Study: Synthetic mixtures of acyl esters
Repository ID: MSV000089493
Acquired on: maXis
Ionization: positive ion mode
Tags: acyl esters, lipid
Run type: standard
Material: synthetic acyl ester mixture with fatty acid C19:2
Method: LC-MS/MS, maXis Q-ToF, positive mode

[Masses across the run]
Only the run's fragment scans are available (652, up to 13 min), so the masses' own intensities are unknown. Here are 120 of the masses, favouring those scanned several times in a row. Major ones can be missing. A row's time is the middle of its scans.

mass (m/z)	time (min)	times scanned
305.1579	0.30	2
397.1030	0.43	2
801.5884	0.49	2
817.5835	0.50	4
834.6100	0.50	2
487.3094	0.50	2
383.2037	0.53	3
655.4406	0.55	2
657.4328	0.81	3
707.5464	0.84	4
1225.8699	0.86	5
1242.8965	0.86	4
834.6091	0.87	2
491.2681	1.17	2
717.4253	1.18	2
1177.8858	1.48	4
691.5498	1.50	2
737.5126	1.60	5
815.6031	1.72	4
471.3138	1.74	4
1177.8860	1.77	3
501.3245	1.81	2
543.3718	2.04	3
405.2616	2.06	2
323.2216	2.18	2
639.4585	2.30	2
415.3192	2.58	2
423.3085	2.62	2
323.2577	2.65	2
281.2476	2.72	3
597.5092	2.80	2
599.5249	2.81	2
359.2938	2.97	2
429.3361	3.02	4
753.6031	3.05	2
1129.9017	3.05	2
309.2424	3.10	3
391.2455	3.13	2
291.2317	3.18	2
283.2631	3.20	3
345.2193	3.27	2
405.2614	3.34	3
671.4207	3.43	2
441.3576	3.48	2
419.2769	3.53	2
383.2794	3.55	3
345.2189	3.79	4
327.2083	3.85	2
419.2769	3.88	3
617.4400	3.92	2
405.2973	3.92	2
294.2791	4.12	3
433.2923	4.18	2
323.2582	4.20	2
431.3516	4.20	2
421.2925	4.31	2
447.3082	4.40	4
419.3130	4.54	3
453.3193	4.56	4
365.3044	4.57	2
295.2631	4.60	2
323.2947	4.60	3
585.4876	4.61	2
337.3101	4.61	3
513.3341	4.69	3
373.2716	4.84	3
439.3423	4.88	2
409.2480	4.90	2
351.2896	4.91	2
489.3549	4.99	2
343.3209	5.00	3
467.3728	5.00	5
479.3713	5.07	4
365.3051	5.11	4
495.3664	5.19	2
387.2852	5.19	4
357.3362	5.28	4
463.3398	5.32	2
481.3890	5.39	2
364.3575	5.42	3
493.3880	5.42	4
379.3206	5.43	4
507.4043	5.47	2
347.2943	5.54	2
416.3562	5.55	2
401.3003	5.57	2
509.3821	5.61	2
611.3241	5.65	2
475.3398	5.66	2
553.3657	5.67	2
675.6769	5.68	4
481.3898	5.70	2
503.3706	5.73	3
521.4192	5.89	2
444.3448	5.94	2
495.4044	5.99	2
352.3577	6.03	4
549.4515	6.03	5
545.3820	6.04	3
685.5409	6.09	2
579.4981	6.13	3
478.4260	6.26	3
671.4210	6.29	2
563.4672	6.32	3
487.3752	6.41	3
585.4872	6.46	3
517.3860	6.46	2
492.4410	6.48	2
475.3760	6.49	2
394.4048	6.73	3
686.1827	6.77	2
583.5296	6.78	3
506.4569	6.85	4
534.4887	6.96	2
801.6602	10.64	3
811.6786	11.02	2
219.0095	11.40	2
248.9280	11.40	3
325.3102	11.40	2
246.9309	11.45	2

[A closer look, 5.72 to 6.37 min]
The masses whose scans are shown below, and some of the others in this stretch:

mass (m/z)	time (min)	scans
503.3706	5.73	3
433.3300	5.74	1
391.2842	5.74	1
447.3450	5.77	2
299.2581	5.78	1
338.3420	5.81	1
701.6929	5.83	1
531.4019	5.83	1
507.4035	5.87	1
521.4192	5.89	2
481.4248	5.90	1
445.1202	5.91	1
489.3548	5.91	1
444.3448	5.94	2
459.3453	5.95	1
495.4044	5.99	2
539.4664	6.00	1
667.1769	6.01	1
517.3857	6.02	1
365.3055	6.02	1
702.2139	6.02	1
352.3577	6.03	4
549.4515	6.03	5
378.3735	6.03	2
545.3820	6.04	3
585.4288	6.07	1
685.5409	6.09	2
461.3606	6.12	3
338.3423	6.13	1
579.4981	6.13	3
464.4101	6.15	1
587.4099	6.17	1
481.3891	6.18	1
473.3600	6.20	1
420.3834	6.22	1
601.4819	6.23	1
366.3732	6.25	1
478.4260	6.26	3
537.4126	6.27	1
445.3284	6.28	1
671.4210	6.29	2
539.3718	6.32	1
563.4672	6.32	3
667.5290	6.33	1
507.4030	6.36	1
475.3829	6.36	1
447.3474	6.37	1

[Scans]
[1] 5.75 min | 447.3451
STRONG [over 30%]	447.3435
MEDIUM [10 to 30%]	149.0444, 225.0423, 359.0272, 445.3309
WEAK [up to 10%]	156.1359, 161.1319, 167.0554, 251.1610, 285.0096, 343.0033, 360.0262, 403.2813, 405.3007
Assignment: Reads as siloxane background ion.

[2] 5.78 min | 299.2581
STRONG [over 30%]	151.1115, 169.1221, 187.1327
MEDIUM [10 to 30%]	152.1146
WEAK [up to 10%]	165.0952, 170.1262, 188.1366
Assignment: C18H35O3+; most likely C18H34O3 as [M+H]+. No structure assigned.
Annotated peaks:
  169.1221: C10H17O2+
  187.1327: C10H19O3+
Ranked candidates for C18H34O3 [M+H]+:
  14% octyl 10-oxodecanoate, CCCCCCCCOC(=O)CCCCCCCCC=O
  8% octyl 8-(oxiran-2-yl)octanoate, CCCCCCCCOC(=O)CCCCCCCC1CO1
  4% 2-ethylhexyl 10-oxodecanoate, CCCCC(CC)COC(=O)CCCCCCCCC=O
  74% none of these

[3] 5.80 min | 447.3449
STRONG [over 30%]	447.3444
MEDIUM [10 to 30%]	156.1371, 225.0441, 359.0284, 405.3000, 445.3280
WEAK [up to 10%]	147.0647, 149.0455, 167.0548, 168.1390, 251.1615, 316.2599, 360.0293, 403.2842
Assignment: Reads as siloxane background ion.

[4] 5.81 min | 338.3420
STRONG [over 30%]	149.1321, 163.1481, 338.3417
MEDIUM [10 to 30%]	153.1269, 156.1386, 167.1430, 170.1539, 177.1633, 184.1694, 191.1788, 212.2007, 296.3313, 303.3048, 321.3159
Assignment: Ion formula C22H44NO+; adduct and structure open.
Annotated peaks:
  156.1386: C9H18NO+
  167.1430: C11H19O+
  170.1539: C10H20NO+
  177.1633: C13H21+
  184.1694: C11H22NO+
  212.2007: C13H26NO+
  296.3313: C20H42N+ (C2H2O lost)
  303.3048: C22H39+ (H2O + NH3 lost)
  321.3159: C22H41O+ (NH3 lost)
  338.3417: C22H44NO+ (precursor)

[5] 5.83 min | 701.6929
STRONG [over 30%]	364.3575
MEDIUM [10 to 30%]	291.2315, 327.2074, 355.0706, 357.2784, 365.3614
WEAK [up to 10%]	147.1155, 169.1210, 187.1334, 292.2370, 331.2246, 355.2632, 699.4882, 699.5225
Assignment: Candidate ion formulas, none certain: C46H89N2O2+ 0.39. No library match.

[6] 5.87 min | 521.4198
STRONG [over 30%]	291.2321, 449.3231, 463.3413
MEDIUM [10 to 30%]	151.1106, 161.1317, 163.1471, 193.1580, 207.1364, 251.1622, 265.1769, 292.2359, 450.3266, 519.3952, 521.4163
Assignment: Ion formula C32H57O5+; adduct and structure open. A better scan would help confirm this.

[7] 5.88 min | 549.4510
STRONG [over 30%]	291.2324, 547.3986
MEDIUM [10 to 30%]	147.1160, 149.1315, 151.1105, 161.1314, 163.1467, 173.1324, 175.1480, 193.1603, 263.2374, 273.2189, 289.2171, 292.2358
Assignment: C34H61O5+; most likely C34H60O5 as [M+H]+. No structure assigned.
Annotated peaks:
  173.1324: C13H17+
  263.2374: C18H31O+
  289.2171: C19H29O2+

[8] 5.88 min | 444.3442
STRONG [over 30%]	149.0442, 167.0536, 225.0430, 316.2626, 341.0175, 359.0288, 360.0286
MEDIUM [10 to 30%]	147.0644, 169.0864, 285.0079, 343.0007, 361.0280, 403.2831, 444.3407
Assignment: Reads as siloxane background ion.

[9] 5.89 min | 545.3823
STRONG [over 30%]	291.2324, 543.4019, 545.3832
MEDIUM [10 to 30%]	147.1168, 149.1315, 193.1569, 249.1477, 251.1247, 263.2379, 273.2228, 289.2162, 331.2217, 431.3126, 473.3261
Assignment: No confident formula. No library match.

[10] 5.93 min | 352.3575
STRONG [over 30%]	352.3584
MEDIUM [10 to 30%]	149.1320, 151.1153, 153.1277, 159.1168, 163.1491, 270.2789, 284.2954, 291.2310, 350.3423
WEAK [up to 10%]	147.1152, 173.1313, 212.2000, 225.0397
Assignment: Tentative composition C23H46NO+.

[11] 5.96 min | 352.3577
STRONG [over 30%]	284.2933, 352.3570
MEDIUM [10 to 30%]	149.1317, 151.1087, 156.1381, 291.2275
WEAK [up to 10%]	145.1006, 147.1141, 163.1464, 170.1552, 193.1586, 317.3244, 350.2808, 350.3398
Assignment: C23H46NO+; most likely C23H45NO as [M+H]+. No structure assigned.

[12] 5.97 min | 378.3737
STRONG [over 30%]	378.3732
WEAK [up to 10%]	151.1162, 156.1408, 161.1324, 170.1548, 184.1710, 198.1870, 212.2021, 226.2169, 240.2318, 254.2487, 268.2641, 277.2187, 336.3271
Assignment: Tentative composition C25H48NO+. A better scan would help confirm this.

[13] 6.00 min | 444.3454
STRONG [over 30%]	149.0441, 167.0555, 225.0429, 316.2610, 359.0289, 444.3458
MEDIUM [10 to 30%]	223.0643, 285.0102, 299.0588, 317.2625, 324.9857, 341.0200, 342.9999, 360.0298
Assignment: Reads as siloxane background ion.

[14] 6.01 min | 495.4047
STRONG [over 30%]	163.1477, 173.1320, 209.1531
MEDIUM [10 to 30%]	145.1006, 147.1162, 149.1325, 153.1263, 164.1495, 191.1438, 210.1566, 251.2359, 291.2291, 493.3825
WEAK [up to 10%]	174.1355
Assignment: C30H55O5+; most likely C30H54O5 as [M+H]+. No structure assigned.
Annotated peaks:
  173.1320: C13H17+
  209.1531: C13H21O2+
  251.2359: C17H31O+

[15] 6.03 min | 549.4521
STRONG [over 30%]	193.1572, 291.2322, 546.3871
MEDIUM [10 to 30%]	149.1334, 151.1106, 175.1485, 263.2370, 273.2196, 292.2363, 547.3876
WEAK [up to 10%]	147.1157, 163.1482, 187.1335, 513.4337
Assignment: No confident formula. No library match.

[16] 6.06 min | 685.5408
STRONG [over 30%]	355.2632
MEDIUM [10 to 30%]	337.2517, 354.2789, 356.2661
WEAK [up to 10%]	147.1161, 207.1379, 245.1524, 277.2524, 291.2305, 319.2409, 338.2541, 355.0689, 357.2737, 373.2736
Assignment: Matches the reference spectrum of *OC1CCC2(C)C(C1)CC(O)C1C2CC(O)C2(C)C(C(C)CCC(=O)O)CCC12 with * = one 19:2 acyl chain: C43H72O6, ion [M+H]+.
Annotated peaks:
  207.1379: C13H19O2+
  245.1524: C16H21O2+
  277.2524: C19H33O+
  319.2409: C24H31+
  337.2517: C24H33O+
  355.2632: C24H35O2+
  373.2736: C24H37O3+

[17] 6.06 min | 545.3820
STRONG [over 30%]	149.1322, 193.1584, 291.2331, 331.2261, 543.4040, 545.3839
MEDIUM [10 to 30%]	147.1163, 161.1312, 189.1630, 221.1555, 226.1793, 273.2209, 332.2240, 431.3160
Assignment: No confident formula. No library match.

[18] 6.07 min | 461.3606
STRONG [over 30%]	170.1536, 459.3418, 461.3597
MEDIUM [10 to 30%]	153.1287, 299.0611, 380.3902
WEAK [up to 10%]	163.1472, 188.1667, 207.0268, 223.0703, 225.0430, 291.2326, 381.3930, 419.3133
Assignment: Ion formula C27H50NaO4+; adduct and structure open. This ion alone may not settle the call.

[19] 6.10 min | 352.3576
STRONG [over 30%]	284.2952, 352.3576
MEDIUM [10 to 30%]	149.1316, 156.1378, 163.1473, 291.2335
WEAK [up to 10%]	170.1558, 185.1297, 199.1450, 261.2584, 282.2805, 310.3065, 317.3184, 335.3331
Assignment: Tentative composition C23H46NO+.

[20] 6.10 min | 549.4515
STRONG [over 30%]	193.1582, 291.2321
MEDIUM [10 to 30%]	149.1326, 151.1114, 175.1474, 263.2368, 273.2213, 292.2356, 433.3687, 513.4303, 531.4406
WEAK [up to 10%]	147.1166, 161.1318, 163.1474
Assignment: Tentative composition C34H61O5+.
Annotated peaks:
  193.1582: C13H21O+
  263.2368: C18H31O+
  273.2213: C19H29O+
  433.3687: C28H49O3+
  513.4303: C34H57O3+ (2 H2O lost)
  531.4406: C34H59O4+ (H2O lost)

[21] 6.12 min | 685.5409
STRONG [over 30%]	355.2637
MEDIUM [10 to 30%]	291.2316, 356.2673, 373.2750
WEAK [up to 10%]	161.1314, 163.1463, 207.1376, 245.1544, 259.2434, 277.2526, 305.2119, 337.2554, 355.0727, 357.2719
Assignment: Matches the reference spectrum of *OC1CCC2(C)C(C1)CC(O)C1C2CC(O)C2(C)C(C(C)CCC(=O)O)CCC12 with * = one 19:2 acyl chain: C43H72O6, ion [M+H]+. Double-bond position and branching are not determined.
Annotated peaks:
  207.1376: C13H19O2+
  277.2526: C19H33O+
  305.2119: C19H29O3+
  355.2637: C24H35O2+

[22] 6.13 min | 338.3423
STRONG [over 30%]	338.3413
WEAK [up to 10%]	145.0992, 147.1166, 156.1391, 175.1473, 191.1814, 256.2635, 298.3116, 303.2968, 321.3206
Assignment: C22H44NO+; most likely C22H43NO as [M+H]+. No structure assigned.

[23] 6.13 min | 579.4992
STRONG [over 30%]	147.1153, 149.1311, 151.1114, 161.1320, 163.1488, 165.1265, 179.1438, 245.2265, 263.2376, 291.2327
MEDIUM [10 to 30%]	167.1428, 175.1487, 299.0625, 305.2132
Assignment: [M+H]+ of C36H66O5; a weak lead is CCCCCCC(O)CC=CCCCCCCCC(=O)OC(CC=CCCCCCCCC(=O)O)CCCCCC or something close to it. Class: Fatty Acyls.
Annotated peaks:
  165.1265: C11H17O+
  167.1428: C11H19O+
  245.2265: C18H29+
  263.2376: C18H31O+
Ranked candidates for C36H66O5 [M+H]+:
  10% CCCCCCC(O)CC=CCCCCCCCC(=O)OC(CC=CCCCCCCCC(=O)O)CCCCCC
  7% CCCCCCC(CC=CCCCCCCCC(=O)O)OC(CC=CCCCCCCCC(=O)O)CCCCCC
  5% CCCCCC=CCC(CCCCCCCCC(=O)O)OC(CC=CCCCCC)CCCCCCCCC(=O)O
  4% 10-[(Z)-10-hydroxyoctadec-12-enoyl]oxyoctadec-12-enoic acid, CCCCCC=CCC(O)CCCCCCCCC(=O)OC(CC=CCCCCC)CCCCCCCCC(=O)O
  3% CCCCCC=CCCC(CCCCCCCC(=O)O)OC(CCC=CCCCCC)CCCCCCCC(=O)O
  71% none of these

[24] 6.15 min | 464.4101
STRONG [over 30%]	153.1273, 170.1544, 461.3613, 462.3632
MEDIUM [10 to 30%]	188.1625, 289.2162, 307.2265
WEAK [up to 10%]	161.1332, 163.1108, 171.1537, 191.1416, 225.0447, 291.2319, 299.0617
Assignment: Tentative composition C29H54NO3+. Much of the strong signal is not assigned to this ion.

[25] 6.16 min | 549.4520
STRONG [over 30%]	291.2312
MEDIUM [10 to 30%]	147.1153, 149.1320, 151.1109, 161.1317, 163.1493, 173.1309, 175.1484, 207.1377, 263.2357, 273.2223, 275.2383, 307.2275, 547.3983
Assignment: C34H61O5+; most likely C34H60O5 as [M+H]+. No structure assigned.
Annotated peaks:
  207.1377: C13H19O2+
  263.2357: C18H31O+
  307.2275: C19H31O3+

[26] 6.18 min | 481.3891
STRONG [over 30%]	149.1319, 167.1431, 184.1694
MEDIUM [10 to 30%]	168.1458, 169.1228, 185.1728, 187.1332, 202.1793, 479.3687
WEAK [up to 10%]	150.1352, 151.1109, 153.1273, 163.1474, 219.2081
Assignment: Tentative composition C29H53O5+. This ion alone may not settle the call. Much of the strong signal is not assigned to this ion.

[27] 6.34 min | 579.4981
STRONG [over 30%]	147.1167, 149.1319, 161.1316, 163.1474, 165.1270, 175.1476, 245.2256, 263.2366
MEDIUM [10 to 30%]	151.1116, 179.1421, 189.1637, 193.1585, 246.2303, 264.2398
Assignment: [M+H]+ of C36H66O5; a weak lead is CCCCCCC(O)CC=CCCCCCCCC(=O)OC(CC=CCCCCCCCC(=O)O)CCCCCC or something close to it. Class: Fatty Acyls.
Annotated peaks:
  165.1270: C11H17O+
  179.1421: C12H19O+
  189.1637: C14H21+
  193.1585: C13H21O+
  245.2256: C18H29+
  263.2366: C18H31O+
Ranked candidates for C36H66O5 [M+H]+:
  10% CCCCCCC(O)CC=CCCCCCCCC(=O)OC(CC=CCCCCCCCC(=O)O)CCCCCC
  7% CCCCCCC(CC=CCCCCCCCC(=O)O)OC(CC=CCCCCCCCC(=O)O)CCCCCC
  5% CCCCCC=CCC(CCCCCCCCC(=O)O)OC(CC=CCCCCC)CCCCCCCCC(=O)O
  4% 10-[(Z)-10-hydroxyoctadec-12-enoyl]oxyoctadec-12-enoic acid, CCCCCC=CCC(O)CCCCCCCCC(=O)OC(CC=CCCCCC)CCCCCCCCC(=O)O
  3% CCCCCC=CCCC(CCCCCCCC(=O)O)OC(CCC=CCCCCC)CCCCCCCC(=O)O
  71% none of these

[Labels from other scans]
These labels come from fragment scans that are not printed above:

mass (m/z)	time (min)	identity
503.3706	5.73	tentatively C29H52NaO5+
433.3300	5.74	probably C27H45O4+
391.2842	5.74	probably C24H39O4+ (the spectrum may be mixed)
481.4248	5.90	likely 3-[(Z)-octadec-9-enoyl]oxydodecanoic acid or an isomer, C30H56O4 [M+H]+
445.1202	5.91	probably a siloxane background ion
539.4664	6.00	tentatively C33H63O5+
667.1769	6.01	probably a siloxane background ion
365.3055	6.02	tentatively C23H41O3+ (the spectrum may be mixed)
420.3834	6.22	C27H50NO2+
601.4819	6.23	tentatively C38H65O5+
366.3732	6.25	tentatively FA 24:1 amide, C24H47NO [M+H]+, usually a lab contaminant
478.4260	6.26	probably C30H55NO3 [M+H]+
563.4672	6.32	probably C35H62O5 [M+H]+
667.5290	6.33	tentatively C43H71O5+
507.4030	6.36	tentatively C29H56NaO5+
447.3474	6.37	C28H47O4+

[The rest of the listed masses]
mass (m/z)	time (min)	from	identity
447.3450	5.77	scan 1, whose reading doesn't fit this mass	unknown
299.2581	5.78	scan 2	probably C18H34O3 [M+H]+
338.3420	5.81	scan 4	C22H44NO+
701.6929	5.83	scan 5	unknown
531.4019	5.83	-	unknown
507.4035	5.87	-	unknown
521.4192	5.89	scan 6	probably C32H57O5+
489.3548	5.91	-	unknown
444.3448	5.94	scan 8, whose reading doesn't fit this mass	unknown
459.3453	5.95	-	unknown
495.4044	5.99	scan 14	probably C30H54O5 [M+H]+
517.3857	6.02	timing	probably [M+Na]+ of the molecule that gives 495.4044 (C30H54O5)
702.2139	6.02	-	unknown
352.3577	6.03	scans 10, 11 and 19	probably C23H45NO [M+H]+
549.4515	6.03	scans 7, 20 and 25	probably C34H60O5 [M+H]+
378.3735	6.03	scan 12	tentatively C25H48NO+
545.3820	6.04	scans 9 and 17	unknown
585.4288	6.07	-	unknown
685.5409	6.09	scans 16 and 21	probably C43H72O6 [M+H]+
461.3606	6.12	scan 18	probably C27H50NaO4+
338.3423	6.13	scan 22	probably C22H43NO [M+H]+
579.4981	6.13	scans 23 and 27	tentatively CCCCCCC(O)CC=CCCCCCCCC(=O)OC(CC=CCCCCCCCC(=O)O)CCCCCC or an isomer, C36H66O5 [M+H]+
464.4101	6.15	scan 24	tentatively C29H54NO3+ (the spectrum may be mixed)
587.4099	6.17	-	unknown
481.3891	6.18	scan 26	tentatively C29H53O5+ (the spectrum may be mixed)
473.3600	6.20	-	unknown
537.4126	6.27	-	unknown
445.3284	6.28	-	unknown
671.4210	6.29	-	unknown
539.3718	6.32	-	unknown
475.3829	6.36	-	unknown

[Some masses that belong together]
- At 5.99 min, 2 masses probably come from one molecule, C30H54O5: 495.4044 [M+H]+ and 517.3857 [M+Na]+.